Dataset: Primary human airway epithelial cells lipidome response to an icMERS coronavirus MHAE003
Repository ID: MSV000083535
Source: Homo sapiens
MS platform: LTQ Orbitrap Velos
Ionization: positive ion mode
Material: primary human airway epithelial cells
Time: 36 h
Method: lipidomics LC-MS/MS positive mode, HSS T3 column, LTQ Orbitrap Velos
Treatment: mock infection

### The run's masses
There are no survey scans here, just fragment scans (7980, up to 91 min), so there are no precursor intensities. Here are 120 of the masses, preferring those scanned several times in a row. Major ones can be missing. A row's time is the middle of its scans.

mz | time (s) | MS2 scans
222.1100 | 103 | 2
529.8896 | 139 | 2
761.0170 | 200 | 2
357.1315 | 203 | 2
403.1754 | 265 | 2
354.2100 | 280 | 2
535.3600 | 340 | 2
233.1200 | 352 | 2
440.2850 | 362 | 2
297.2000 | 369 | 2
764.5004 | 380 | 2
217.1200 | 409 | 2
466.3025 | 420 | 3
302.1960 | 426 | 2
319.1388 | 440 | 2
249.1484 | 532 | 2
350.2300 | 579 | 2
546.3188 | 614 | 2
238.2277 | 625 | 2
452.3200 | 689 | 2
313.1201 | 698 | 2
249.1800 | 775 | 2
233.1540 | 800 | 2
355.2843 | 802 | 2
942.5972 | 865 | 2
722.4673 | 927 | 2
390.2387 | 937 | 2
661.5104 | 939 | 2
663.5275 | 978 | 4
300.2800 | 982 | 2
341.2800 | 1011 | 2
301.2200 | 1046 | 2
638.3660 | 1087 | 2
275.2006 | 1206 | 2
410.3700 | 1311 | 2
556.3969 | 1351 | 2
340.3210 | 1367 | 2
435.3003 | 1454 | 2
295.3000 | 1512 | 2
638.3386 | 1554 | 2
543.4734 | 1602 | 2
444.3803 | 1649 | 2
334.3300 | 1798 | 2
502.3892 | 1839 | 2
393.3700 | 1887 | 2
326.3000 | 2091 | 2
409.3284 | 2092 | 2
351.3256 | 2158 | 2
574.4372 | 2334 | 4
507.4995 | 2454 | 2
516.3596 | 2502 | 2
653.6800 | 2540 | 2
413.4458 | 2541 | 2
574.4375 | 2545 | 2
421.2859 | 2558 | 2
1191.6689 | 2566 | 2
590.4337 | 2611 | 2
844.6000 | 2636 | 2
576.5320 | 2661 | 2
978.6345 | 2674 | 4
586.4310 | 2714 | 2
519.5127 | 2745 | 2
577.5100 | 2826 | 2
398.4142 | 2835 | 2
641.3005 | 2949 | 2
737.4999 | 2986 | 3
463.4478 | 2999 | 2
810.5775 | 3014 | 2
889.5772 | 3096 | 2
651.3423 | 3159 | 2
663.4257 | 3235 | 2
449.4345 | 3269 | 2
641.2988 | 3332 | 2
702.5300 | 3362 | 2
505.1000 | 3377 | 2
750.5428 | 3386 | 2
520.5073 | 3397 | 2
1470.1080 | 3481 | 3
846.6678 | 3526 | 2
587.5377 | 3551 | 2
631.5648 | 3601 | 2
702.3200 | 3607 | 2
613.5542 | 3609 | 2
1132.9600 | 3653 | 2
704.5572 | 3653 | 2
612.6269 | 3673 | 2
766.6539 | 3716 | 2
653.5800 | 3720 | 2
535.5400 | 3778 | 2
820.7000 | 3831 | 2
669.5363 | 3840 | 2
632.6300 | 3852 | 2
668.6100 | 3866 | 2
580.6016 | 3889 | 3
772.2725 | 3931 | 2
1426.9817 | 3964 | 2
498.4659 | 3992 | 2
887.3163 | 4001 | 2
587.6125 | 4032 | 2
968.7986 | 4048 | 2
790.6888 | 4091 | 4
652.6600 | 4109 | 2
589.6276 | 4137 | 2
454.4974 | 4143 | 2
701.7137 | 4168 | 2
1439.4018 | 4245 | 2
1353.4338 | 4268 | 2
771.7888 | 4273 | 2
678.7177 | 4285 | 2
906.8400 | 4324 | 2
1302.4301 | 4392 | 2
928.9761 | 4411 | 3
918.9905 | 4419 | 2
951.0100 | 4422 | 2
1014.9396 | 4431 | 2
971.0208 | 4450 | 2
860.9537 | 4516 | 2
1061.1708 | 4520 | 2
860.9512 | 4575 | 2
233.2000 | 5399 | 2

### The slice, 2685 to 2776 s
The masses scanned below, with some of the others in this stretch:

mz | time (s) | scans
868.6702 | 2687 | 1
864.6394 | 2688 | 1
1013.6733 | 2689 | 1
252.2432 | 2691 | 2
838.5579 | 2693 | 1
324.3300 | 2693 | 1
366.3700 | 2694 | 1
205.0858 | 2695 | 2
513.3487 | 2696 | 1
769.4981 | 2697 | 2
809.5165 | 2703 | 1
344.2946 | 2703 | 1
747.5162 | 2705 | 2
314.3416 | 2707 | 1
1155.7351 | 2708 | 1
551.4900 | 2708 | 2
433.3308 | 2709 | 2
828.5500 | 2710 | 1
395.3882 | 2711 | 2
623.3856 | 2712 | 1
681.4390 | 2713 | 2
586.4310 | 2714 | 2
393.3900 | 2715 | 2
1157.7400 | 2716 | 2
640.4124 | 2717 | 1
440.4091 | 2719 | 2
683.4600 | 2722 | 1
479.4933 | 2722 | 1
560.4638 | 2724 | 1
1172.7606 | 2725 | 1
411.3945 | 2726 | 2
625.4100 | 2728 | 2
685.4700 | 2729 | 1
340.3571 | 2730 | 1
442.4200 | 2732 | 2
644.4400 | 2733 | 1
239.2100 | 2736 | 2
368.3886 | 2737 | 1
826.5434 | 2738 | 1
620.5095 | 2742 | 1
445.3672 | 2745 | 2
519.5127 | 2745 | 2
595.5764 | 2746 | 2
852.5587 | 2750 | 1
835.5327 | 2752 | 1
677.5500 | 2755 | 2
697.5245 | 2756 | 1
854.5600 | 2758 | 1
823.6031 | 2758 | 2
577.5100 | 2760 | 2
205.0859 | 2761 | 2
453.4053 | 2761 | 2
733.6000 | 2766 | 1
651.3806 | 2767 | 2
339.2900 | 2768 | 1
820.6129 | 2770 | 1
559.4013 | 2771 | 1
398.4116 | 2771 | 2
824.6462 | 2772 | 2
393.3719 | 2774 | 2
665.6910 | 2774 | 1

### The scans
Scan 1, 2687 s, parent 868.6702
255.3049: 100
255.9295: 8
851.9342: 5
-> Likely formula C46H90O13 ([M+NH4]+, ion C46H94NO13+). Estimated probability 0.86. Class: Glycerolipids. A better scan would help confirm this.
Ranked candidates for C46H90O13 [M+NH4]+: CCCCCCCCCCCCCC(=O)OCCOCCOCCOCCOCCOCCOCCOCCOCCOCCOC(=O)CCCCCCCCCCC (in silico): 0.18; other: 0.82

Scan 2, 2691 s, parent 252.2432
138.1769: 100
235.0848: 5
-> Ion formula C15H30N3+; adduct and structure open. A better scan would help confirm this. Some main peaks are unassigned, so the spectrum may be mixed.

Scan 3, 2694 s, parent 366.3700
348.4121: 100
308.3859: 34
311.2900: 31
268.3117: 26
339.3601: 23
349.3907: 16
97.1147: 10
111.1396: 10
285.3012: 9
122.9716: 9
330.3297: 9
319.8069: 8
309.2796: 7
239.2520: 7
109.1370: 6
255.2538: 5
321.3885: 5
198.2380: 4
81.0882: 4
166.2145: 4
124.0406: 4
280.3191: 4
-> Ion formula probably C24H48NO+. A better scan would help confirm this. Some main peaks are unassigned, so the spectrum may be mixed.

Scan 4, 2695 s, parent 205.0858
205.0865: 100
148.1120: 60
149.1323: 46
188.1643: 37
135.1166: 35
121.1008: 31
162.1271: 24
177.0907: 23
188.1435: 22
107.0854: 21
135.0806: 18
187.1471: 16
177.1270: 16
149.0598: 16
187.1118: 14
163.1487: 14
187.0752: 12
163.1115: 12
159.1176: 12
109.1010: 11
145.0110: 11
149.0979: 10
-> Ion formula probably C12H13O3+. A better scan would help confirm this.

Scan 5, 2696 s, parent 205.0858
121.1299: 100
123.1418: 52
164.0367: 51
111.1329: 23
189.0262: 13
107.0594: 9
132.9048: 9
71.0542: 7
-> Ion formula probably C12H13O3+. A better scan would help confirm this. Some main peaks are unassigned, so the spectrum may be mixed.

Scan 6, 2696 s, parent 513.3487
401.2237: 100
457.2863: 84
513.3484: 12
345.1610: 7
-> Assigned product ions: 457.2863 C28H42O3P+, 401.2237 C24H34O3P+, 345.1610 C20H26O3P+. Ion formula probably C32H50O3P+. Estimated probability 0.72.
Ranked candidates for C32H49O3P [M+H]+: CC(C)COp1oc2c(C(C)(C)C)cc(C(C)(C)C)cc2c2cc(C(C)(C)C)cc(C(C)(C)C)c2o1: 0.12; CCCCOp1oc2c(C(C)(C)C)cc(C(C)(C)C)cc2c2cc(C(C)(C)C)cc(C(C)(C)C)c2o1 (in silico): 0.08; CC(C)COp1oc2c(CC(C)C)cc(CC(C)C)cc2c2cc(CC(C)C)cc(CC(C)C)c2o1: 0.04; other: 0.76

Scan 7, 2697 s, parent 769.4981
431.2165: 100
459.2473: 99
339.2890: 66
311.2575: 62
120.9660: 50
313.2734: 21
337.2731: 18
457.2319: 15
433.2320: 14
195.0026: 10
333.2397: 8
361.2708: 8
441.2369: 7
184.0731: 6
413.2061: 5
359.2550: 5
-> Ion formula probably C40H75NaO10P+. Estimated probability 0.69.

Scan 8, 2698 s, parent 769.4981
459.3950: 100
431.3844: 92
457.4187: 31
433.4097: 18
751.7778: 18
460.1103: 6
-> Ion formula probably C40H75NaO10P+. This ion alone may not settle the call. Estimated probability 0.69.

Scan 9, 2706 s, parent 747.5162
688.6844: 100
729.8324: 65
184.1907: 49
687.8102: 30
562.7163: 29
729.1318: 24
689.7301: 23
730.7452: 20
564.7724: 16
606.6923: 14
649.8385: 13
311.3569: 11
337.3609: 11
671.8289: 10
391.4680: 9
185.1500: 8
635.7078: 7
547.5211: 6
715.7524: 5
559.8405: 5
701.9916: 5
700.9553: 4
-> Ion formula probably C40H76O10P+. This ion alone may not settle the call. Some main peaks are unassigned, so the spectrum may be mixed.

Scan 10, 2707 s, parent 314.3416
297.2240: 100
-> Ion formula probably C20H44NO+. Some main peaks are unassigned, so the spectrum may be mixed.

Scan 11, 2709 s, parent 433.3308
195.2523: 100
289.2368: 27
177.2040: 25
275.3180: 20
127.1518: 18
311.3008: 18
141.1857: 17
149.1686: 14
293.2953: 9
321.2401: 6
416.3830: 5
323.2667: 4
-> Ion formula probably C27H45O4+. Some main peaks are unassigned, so the spectrum may be mixed.

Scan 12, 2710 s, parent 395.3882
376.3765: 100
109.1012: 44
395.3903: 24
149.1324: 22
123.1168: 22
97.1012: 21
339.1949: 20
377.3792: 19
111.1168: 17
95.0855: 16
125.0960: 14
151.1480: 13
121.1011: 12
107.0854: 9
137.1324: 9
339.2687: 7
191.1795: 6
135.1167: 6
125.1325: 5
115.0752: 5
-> Fragment formulas: 149.1324 C11H17+, 123.1168 C9H15+, 109.1012 C8H13+. Likely formula C26H50O2 ([M+H]+, ion C26H51O2+). Estimated probability 0.74.

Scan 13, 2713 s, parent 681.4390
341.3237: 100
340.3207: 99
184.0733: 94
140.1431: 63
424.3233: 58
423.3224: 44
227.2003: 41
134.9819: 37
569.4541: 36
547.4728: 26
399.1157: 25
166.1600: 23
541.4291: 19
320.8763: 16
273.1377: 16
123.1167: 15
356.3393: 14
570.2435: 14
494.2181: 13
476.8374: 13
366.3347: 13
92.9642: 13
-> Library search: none. No confident formula. Small ions: 140.1431 C9H18N+, 123.1167 C9H15+.

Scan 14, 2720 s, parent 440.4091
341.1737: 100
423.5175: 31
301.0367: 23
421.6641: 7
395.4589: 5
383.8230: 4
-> Ion formula C27H54NO3+; adduct and structure open. A better scan would help confirm this. Some main peaks are unassigned, so the spectrum may be mixed.

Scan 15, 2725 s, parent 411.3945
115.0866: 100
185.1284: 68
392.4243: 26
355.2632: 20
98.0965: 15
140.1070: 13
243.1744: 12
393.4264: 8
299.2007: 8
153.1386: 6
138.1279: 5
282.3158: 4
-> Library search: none. Formula candidates: C25H51N2O2+ 0.13. Small ions: 153.1386 C9H17N2+, 115.0866 C5H11N2O+, 98.0965 C6H12N+.

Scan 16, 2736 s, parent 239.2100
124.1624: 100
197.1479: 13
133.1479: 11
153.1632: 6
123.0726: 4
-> Ion formula C14H27N2O+; adduct and structure open. A better scan would help confirm this. Some main peaks are unassigned, so the spectrum may be mixed.

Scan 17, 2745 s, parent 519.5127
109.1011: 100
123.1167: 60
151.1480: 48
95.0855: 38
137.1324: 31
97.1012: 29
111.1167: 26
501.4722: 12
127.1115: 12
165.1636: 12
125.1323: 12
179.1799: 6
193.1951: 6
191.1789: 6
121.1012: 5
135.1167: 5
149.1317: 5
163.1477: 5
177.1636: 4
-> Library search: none. Formula candidates: C35H67O2+ 0.84. Under C35H67O2+: fragments: 151.1480 C11H19+, 123.1167 C9H15+, 109.1011 C8H13+.

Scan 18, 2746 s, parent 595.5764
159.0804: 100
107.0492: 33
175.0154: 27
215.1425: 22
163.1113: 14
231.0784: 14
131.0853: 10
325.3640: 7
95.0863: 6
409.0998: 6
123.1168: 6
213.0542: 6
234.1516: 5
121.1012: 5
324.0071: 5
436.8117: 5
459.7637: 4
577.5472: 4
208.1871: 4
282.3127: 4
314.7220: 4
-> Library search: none. Formula candidates: C37H75N2O3+ 0.47. Small ions: 131.0853 C10H11+, 123.1168 C9H15+, 95.0863 C7H11+.

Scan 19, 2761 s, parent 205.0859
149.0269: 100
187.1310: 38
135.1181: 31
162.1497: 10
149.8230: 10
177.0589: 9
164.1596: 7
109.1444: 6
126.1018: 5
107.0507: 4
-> Ion formula probably C12H13O3+. A better scan would help confirm this. Some main peaks are unassigned, so the spectrum may be mixed.

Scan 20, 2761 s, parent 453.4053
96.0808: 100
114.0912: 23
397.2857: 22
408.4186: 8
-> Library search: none. Formula candidates: C27H53N2O3+ 0.29. Small ions: 96.0808 C6H10N+.

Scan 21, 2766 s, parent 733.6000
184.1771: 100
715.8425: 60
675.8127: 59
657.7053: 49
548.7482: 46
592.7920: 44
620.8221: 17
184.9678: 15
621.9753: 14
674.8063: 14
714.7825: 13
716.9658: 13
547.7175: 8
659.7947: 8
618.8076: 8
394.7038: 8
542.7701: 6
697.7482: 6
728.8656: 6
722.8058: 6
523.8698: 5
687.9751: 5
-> Ion formula probably C49H78N2NaO+. Some main peaks are unassigned, so the spectrum may be mixed.

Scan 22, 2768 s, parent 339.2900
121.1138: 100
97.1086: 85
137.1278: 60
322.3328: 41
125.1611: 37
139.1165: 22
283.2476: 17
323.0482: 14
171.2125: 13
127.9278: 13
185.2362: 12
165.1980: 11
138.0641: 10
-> Ion formula probably C21H39O3+. A better scan would help confirm this. Some main peaks are unassigned, so the spectrum may be mixed.

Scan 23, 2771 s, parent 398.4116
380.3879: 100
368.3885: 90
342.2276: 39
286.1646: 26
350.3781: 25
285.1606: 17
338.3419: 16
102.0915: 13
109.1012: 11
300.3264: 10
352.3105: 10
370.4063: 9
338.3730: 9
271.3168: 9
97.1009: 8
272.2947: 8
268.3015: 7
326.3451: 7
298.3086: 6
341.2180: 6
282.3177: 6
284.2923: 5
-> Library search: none. No confident formula. Small ions: 109.1012 C8H13+, 102.0915 C5H12NO+, 97.1009 C7H13+.

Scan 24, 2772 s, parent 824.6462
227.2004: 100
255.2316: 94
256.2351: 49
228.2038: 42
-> Assigned ions: 255.2316 C16H31O2+, 227.2004 C14H27O2+. Likely formula C44H86O12 ([M+NH4]+, ion C44H90NO12+). Estimated probability 0.76.
Ranked candidates for C44H86O12 [M+NH4]+: CCCCCCCCCCCCCC(=O)OCCOCCOCCOCCOCCOCCOCCOCCOCCOC(=O)CCCCCCCCCCC (in silico): 0.23; other: 0.77

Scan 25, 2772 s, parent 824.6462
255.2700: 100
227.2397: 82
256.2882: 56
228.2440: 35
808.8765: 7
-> Ion formula probably C44H90NO12+. A better scan would help confirm this. Some main peaks are unassigned, so the spectrum may be mixed.

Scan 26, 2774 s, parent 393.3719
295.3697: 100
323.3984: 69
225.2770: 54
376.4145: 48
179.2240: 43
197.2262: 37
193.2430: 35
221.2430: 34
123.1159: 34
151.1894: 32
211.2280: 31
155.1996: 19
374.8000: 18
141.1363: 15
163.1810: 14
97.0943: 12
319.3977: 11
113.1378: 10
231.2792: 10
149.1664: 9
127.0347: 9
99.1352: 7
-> Ion formula probably C26H49O2+. A better scan would help confirm this. Some main peaks are unassigned, so the spectrum may be mixed.

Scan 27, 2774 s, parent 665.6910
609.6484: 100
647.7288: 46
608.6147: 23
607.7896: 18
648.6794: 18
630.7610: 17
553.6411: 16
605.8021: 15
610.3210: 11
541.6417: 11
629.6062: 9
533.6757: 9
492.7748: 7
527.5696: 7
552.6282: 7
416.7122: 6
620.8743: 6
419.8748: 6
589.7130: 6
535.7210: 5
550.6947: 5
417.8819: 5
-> Likely inorganic or metal-containing ion. Estimated probability 0.65.

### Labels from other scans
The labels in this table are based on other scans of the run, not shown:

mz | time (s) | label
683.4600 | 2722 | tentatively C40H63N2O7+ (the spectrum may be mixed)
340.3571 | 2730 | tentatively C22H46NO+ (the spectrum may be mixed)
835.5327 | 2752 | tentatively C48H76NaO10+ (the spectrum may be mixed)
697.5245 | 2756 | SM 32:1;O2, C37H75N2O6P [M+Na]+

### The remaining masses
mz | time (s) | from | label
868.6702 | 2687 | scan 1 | probably C46H90O13 [M+NH4]+
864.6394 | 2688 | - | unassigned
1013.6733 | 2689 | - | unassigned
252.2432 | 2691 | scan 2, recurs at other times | probably C15H30N3+ (the spectrum may be mixed) (perhaps background, or a peak's tail)
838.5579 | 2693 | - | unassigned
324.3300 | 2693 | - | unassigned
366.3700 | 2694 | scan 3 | tentatively C24H48NO+ (the spectrum may be mixed)
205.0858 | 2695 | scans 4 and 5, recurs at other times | tentatively C12H13O3+ (perhaps background, or a peak's tail)
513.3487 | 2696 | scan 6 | tentatively C32H50O3P+
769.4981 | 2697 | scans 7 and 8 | tentatively C40H75NaO10P+
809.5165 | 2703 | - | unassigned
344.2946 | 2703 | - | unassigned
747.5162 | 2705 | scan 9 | tentatively C40H76O10P+ (the spectrum may be mixed)
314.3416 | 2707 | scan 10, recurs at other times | tentatively C20H44NO+ (the spectrum may be mixed) (perhaps background, or a peak's tail)
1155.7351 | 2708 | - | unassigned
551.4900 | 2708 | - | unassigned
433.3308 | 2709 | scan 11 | tentatively C27H45O4+ (the spectrum may be mixed)
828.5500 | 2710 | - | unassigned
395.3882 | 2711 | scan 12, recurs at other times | probably C26H50O2 [M+H]+ (perhaps background, or a peak's tail)
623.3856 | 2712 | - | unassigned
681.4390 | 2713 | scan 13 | unassigned
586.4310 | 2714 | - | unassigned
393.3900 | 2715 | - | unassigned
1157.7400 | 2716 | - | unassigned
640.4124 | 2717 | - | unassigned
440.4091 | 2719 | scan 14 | probably C27H54NO3+ (the spectrum may be mixed)
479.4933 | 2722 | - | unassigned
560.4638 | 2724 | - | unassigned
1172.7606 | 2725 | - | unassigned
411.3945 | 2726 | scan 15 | unassigned
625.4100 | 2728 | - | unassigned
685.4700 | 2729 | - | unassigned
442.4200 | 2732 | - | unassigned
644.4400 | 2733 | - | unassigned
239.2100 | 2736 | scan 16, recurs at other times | probably C14H27N2O+ (the spectrum may be mixed) (perhaps background, or a peak's tail)
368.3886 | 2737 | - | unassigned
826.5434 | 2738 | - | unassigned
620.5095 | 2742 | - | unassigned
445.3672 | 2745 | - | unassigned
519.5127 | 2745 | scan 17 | unassigned
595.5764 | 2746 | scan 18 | unassigned
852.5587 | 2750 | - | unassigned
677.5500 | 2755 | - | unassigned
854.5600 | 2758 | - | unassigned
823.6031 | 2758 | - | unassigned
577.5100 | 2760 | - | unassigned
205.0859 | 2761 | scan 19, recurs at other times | tentatively C12H13O3+ (the spectrum may be mixed) (perhaps background, or a peak's tail)
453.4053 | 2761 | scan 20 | unassigned
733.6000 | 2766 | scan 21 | tentatively C49H78N2NaO+ (the spectrum may be mixed)
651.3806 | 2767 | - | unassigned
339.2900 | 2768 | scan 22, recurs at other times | tentatively C21H39O3+ (the spectrum may be mixed) (perhaps background, or a peak's tail)
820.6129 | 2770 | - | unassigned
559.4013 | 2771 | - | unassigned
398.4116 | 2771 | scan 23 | unassigned
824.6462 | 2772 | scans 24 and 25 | probably C44H86O12 [M+NH4]+
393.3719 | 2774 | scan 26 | tentatively C26H49O2+ (the spectrum may be mixed)
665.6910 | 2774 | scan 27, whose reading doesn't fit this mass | unassigned